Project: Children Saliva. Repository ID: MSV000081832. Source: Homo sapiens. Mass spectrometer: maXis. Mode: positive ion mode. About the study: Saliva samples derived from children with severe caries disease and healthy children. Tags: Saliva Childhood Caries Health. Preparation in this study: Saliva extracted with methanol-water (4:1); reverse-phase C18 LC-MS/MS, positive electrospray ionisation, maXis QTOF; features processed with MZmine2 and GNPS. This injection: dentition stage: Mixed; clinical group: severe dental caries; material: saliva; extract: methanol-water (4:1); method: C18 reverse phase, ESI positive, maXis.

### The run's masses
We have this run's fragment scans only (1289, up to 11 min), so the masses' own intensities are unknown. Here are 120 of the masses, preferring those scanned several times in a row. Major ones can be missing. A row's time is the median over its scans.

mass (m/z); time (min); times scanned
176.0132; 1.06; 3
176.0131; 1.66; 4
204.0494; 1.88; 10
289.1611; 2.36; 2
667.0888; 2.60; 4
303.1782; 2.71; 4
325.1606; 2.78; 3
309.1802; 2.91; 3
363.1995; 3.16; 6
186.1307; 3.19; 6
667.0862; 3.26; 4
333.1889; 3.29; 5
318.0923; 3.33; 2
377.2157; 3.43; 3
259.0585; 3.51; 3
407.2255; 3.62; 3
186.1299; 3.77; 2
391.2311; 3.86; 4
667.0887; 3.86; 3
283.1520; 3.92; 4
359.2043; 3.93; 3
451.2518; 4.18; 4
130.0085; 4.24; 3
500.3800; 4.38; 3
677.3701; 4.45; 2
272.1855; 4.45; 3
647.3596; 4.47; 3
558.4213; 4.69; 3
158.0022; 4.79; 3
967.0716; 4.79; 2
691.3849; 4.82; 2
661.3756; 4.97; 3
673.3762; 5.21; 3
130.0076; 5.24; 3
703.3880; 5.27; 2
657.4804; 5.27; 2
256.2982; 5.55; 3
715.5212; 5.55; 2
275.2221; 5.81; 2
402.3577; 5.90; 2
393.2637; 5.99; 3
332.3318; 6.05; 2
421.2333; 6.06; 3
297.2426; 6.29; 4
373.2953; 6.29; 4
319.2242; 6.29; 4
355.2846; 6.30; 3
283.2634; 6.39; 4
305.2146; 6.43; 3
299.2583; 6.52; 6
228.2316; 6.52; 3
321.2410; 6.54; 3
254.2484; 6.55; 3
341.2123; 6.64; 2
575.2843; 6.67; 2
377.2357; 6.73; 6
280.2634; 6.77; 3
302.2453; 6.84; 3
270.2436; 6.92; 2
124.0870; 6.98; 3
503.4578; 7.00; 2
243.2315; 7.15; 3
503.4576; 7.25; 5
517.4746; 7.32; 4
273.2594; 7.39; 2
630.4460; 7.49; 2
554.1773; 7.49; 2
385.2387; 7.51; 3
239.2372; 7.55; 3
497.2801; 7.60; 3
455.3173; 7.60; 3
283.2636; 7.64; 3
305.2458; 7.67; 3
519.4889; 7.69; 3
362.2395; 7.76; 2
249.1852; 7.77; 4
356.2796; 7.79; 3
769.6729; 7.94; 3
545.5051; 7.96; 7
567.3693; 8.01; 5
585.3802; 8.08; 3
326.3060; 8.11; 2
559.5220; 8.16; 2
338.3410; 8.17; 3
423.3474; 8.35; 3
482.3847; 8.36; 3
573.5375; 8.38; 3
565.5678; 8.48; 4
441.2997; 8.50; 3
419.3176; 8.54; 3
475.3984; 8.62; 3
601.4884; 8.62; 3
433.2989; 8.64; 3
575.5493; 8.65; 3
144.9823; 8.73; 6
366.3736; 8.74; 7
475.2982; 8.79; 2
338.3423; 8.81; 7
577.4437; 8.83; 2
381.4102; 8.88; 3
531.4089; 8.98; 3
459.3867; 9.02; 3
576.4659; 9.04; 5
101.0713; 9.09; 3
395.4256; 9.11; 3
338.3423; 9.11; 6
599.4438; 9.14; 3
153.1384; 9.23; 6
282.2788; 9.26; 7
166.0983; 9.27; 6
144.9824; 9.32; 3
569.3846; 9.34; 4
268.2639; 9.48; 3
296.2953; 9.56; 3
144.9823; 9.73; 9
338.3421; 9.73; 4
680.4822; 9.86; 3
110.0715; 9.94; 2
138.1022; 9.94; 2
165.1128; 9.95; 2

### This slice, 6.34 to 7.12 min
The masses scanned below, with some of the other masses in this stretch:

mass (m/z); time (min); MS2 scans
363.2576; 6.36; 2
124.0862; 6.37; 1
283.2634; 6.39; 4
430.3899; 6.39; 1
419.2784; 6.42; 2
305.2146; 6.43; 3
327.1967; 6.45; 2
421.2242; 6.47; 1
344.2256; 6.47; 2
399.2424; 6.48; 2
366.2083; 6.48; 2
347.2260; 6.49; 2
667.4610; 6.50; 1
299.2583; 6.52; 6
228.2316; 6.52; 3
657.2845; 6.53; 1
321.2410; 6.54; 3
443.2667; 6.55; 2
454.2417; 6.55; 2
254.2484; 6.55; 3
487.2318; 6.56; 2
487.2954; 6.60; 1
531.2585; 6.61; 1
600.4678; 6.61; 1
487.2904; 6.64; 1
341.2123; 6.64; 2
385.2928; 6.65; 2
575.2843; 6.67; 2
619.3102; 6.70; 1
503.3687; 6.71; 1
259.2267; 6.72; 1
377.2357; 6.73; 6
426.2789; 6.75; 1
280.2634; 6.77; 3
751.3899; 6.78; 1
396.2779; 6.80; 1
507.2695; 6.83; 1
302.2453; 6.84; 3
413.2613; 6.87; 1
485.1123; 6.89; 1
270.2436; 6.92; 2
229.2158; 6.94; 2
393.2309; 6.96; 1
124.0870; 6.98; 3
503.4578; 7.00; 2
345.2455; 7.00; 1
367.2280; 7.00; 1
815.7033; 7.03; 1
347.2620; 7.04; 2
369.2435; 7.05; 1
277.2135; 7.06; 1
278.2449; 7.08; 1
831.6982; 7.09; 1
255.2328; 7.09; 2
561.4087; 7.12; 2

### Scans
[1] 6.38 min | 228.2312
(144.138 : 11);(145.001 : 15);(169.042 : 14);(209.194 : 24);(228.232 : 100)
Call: Best ion formula, uncertain: C14H30NO+. This scan alone may not settle the call.

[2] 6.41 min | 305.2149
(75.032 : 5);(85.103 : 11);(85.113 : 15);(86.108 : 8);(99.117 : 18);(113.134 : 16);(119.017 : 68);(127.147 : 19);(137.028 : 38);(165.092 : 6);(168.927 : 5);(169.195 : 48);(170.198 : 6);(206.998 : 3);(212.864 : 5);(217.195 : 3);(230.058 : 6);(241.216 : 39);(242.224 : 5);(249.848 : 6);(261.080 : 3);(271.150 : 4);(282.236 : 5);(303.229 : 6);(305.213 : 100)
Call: C16H33O3S+; most likely C16H32O3S as [M+H]+. No structure assigned. This scan alone may not settle the call.
Assigned peaks: m/z 99.117 C7H15+ | m/z 119.017 C4H7O2S+ | m/z 169.195 C12H25+ | m/z 217.195 C16H25+ | m/z 241.216 C15H29O2+ (CH4OS lost) | m/z 305.213 C16H33O3S+ (precursor)

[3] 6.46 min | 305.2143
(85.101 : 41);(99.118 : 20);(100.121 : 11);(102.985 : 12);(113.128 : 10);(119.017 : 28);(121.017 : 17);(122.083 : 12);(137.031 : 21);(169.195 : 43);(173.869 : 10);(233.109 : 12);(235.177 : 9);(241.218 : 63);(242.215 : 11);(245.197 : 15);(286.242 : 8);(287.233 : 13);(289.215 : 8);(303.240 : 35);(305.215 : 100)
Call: Ion formula C16H33O3S+; adduct and structure open. This scan alone may not settle the call.

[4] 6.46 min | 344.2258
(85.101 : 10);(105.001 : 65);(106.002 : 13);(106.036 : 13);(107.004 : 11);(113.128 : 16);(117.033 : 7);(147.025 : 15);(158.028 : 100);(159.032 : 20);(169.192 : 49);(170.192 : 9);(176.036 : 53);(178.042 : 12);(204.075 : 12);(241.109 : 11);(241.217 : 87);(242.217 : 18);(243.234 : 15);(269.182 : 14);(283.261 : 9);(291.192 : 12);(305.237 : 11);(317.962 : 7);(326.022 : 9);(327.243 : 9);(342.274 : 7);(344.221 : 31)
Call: Best ion formula, uncertain: C18H34NO3S+. This scan alone may not settle the call.

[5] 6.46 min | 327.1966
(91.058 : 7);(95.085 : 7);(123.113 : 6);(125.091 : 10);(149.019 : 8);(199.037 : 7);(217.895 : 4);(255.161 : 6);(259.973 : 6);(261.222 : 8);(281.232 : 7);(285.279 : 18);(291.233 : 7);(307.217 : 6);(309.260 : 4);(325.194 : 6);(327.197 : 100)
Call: Appears at about the same time as scan 2, and the two masses fit one molecule, C16H32O3S, as [M+H]+ there and [M+Na]+ here. Going by this scan only: Best ion formula, uncertain: C21H27O3+. This scan alone may not settle the call.

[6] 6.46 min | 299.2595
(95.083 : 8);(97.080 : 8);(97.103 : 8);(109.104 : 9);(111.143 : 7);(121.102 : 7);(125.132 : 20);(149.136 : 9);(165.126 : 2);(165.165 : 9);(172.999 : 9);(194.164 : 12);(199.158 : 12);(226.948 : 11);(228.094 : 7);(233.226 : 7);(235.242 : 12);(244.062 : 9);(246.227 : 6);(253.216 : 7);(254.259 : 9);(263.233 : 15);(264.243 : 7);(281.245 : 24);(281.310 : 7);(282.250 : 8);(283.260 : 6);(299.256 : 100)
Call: Best ion formula, uncertain: C18H35O3+.

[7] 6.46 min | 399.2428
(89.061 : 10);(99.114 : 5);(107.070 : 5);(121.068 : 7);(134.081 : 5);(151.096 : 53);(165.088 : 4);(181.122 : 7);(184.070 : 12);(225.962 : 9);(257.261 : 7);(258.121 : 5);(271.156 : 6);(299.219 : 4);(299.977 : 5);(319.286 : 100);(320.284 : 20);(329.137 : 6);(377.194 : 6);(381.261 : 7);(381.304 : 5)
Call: C18H39O7S+; most likely C18H38O7S as [M+H]+. No structure assigned. This ion alone may not settle the call.
Assigned peaks: m/z 107.070 C4H11O3+ | m/z 121.068 C5H13OS+ | m/z 151.096 C6H15O4+ | m/z 181.122 C11H17O2+ | m/z 319.286 C18H39O4+ (SO3 lost)

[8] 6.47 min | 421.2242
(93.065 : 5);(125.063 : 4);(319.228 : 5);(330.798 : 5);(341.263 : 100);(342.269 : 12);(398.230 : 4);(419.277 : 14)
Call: Elutes with scan 7, and the two masses fit one molecule, C18H38O7S, as [M+H]+ there and [M+Na]+ here. That would make the ion C18H38NaO7S+.

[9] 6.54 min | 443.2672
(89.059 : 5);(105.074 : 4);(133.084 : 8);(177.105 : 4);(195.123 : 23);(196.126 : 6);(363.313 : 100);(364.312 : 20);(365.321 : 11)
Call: Likely CCCCCCCCCCCCOCCOCCOCCOCCOS(=O)(=O)O or a close isomer (C20H42O8S, [M+H]+).
Assigned peaks: m/z 89.059 C4H9O2+ | m/z 105.074 C5H13S+ | m/z 195.123 C8H19O5+ | m/z 363.313 C20H43O5+ (SO3 lost)

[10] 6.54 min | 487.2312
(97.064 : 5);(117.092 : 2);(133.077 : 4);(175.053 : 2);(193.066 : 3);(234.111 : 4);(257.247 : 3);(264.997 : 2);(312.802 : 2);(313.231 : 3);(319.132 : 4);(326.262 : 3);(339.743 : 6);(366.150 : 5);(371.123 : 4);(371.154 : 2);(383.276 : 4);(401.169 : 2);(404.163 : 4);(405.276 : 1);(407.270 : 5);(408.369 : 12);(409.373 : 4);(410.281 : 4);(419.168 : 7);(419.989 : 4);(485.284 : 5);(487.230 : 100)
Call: Elutes with scan 9, and the two masses fit one molecule, C20H42O8S, as [M+H]+ there and [M+2Na-H]+ here. From this scan alone: Precursor loses C5H8 to 419.168. Small ions: 117.092 C6H13O2+.

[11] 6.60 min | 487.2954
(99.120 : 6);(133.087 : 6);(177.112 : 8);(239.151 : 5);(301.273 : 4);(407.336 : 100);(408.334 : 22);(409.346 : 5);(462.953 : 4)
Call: Precursor loses SO3 to 407.336. Small ions: 133.087 C6H13O3+. Tentative formulas, best first: C22H49O7P2+ 0.13.

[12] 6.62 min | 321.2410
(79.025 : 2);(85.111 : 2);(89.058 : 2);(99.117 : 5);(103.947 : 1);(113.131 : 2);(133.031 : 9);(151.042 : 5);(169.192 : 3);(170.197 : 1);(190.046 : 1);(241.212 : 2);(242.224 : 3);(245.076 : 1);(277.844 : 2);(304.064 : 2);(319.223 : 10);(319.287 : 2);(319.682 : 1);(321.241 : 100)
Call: Best ion formula, uncertain: C18H34NaO3+. This ion alone may not settle the call.

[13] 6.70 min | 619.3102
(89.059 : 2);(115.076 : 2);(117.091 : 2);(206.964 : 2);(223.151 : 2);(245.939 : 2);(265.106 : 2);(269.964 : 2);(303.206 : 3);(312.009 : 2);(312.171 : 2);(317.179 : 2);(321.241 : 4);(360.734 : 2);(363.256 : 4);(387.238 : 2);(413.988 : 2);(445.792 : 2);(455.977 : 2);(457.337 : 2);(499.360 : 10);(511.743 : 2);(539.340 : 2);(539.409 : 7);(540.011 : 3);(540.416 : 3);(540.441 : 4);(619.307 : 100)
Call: Small ions: 115.076 C6H11O2+, 89.059 C4H9O2+.

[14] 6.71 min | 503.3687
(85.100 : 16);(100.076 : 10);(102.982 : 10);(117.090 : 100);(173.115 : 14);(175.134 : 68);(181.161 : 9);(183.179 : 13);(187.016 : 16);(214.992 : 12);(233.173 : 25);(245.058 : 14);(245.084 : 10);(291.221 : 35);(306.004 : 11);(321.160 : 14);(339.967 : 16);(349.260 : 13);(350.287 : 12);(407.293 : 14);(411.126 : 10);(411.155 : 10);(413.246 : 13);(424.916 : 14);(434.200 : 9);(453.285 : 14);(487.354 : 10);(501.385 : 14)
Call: Small ions: 100.076 C5H10NO+, 85.100 C6H13+.

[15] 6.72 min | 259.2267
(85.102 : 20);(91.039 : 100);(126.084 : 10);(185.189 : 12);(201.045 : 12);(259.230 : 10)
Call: C15H31O3+; most likely C15H30O3 as [M+H]+. No structure assigned.
Assigned peaks: m/z 85.102 C6H13+ | m/z 91.039 C3H7O3+
Possible structures for C15H30O3 [M+H]+ (probability): dodecyl 2-hydroxypropanoate, CCCCCCCCCCCCOC(=O)C(C)O 0.49 | dodecyl 3-hydroxypropanoate, CCCCCCCCCCCCOC(=O)CCO 0.07 | dodecyl ethyl carbonate, CCCCCCCCCCCCOC(=O)OCC 0.03 | something else 0.41

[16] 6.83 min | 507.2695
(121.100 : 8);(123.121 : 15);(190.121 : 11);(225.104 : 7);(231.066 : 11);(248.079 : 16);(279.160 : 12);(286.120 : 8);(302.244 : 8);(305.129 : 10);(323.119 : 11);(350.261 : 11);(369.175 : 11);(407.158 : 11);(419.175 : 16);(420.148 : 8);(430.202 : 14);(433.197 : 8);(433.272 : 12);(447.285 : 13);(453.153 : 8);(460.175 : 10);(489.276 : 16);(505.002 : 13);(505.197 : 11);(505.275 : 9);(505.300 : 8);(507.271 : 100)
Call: Best ion formula, uncertain: C29H40NaO6+. This ion alone may not settle the call.

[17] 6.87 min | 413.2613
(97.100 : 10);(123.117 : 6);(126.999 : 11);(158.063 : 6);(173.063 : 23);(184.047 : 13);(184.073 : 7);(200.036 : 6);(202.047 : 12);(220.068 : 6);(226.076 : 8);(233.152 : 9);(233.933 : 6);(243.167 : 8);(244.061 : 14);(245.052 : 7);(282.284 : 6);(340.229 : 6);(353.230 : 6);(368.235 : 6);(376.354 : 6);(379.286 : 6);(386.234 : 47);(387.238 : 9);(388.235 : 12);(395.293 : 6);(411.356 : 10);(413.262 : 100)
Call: Small ions: 123.117 C9H15+, 97.100 C7H13+.

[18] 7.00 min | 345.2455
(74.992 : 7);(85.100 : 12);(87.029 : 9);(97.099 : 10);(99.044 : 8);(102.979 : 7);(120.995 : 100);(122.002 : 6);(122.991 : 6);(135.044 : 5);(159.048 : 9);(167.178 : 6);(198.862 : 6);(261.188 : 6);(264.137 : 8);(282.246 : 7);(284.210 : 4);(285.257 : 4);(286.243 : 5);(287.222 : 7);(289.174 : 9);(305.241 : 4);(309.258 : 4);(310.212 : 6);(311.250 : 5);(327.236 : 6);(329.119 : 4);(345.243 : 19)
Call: Small ions: 99.044 C5H7O2+. Tentative formulas, best first: C19H37O3S+ 0.18.

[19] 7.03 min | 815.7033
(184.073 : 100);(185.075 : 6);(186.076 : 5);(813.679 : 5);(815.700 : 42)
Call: [M+H]+ of SM 42:1;O2, C47H95N2O6P (rule-based lipid annotation).
Assigned peaks: m/z 184.073 C5H15NO4P+ | m/z 815.700 C47H96N2O6P+ (precursor)

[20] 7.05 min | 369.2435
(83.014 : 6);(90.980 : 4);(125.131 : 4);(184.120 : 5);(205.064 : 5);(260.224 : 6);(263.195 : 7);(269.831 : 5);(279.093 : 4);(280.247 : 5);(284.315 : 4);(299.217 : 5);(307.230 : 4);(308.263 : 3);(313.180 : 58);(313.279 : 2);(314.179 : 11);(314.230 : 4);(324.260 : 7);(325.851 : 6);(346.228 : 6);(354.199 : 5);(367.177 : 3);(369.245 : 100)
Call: Best ion formula, uncertain: C19H38NaO3S+. This ion alone may not settle the call.
Assigned peaks: m/z 83.014 C4H3O2+ | m/z 307.230 C16H35O3S+ (C3H3Na lost) | m/z 313.180 C15H30NaO3S+ (C4H8 lost) | m/z 369.245 C19H38NaO3S+ (precursor)

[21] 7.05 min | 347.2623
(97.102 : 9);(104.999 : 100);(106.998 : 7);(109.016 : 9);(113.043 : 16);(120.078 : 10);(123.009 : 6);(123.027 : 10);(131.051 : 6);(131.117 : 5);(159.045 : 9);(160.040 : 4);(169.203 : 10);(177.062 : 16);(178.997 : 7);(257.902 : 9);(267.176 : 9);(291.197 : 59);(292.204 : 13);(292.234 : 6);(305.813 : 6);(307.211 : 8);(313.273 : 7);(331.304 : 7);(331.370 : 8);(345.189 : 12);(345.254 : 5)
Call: Best ion formula, uncertain: C19H39O3S+.
Assigned peaks: m/z 97.102 C7H13+ | m/z 104.999 C3H5O2S+ | m/z 113.043 C6H9S+ | m/z 123.027 C7H7S+ | m/z 267.176 C16H27OS+ | m/z 291.197 C15H31O3S+ (C4H8 lost) | m/z 313.273 C19H37O3+ (H2S lost)
Possible structures for C19H38O3S [M+H]+ (probability): tert-butyl 3-dodecylsulfinylpropanoate, CCCCCCCCCCCCS(=O)CCC(=O)OC(C)(C)C 0.13 | something else 0.87

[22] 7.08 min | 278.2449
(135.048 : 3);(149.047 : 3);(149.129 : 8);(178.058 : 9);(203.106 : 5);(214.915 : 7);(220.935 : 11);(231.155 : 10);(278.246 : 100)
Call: Best ion formula, uncertain: C16H33NNaO+. This ion alone may not settle the call.

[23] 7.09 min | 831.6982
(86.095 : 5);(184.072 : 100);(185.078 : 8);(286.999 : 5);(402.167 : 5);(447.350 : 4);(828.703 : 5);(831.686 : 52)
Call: Best ion formula, uncertain: C47H96N2O7P+.
Assigned peaks: m/z 184.072 C5H15NO4P+ | m/z 831.686 C47H96N2O7P+ (precursor)

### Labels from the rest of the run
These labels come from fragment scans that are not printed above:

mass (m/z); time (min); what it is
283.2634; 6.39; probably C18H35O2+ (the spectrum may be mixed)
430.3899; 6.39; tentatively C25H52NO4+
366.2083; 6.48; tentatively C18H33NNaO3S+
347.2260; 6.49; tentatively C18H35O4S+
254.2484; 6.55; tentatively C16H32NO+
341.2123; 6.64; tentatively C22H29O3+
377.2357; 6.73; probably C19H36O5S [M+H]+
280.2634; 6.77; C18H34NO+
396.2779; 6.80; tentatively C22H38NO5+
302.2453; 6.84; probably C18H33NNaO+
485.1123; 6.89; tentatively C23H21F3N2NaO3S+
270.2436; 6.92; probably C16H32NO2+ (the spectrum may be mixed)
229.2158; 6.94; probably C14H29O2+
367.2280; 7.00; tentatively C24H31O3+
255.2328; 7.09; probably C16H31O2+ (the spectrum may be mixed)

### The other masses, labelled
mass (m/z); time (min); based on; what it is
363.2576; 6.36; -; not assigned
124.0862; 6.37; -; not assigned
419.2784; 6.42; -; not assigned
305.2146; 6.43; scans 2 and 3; probably C16H32O3S [M+H]+
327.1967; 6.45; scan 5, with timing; tentatively C21H27O3+, though it may just be [M+Na]+ of the molecule that gives 305.2146 (C16H32O3S)
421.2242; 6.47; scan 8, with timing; probably [M+Na]+ of the molecule that gives 399.2424 (C18H38O7S), in a PEG-type series, so probably a contaminant
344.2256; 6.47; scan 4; tentatively C18H34NO3S+
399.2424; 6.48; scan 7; probably C18H38O7S [M+H]+, in a PEG-type series, so probably a contaminant
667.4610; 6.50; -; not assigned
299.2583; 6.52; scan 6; tentatively C18H35O3+
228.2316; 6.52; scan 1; tentatively C14H30NO+
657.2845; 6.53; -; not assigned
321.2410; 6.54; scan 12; tentatively C18H34NaO3+
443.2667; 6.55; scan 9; likely CCCCCCCCCCCCOCCOCCOCCOCCOS(=O)(=O)O or an isomer, C20H42O8S [M+H]+, usually a lab contaminant
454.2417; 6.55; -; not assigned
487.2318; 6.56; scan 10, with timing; probably [M+2Na-H]+ of the molecule that gives 443.2667 (likely CCCCCCCCCCCCOCCOCCOCCOCCOS(=O)(=O)O or an isomer), usually a lab contaminant
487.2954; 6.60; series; probably an ethoxylated polymer, in a series with steps of C2H4O
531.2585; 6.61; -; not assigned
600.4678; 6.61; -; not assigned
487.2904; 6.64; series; probably an ethoxylated polymer, in a series with steps of C2H4O
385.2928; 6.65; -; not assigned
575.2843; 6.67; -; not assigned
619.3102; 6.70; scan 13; not assigned
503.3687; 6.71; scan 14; not assigned
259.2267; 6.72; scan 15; probably C15H30O3 [M+H]+
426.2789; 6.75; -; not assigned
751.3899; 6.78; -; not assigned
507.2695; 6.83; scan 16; tentatively C29H40NaO6+
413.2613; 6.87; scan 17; not assigned
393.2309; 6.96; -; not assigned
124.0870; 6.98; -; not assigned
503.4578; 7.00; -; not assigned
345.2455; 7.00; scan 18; not assigned
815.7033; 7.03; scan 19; SM 42:1;O2, C47H95N2O6P [M+H]+
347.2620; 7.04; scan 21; tentatively C19H39O3S+
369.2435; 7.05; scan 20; tentatively C19H38NaO3S+
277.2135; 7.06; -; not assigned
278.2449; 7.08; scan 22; tentatively C16H33NNaO+
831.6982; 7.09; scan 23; tentatively C47H96N2O7P+
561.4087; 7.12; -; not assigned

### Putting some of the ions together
- At 6.48 min, 2 masses probably come from one molecule, C18H38O7S, in a PEG-type series, so probably a contaminant: 399.2424 [M+H]+ and 421.2242 [M+Na]+.
- At 6.55 min, 2 masses probably come from one molecule, likely CCCCCCCCCCCCOCCOCCOCCOCCOS(=O)(=O)O or an isomer (C20H42O8S), usually a lab contaminant: 443.2667 [M+H]+ and 487.2318 [M+2Na-H]+.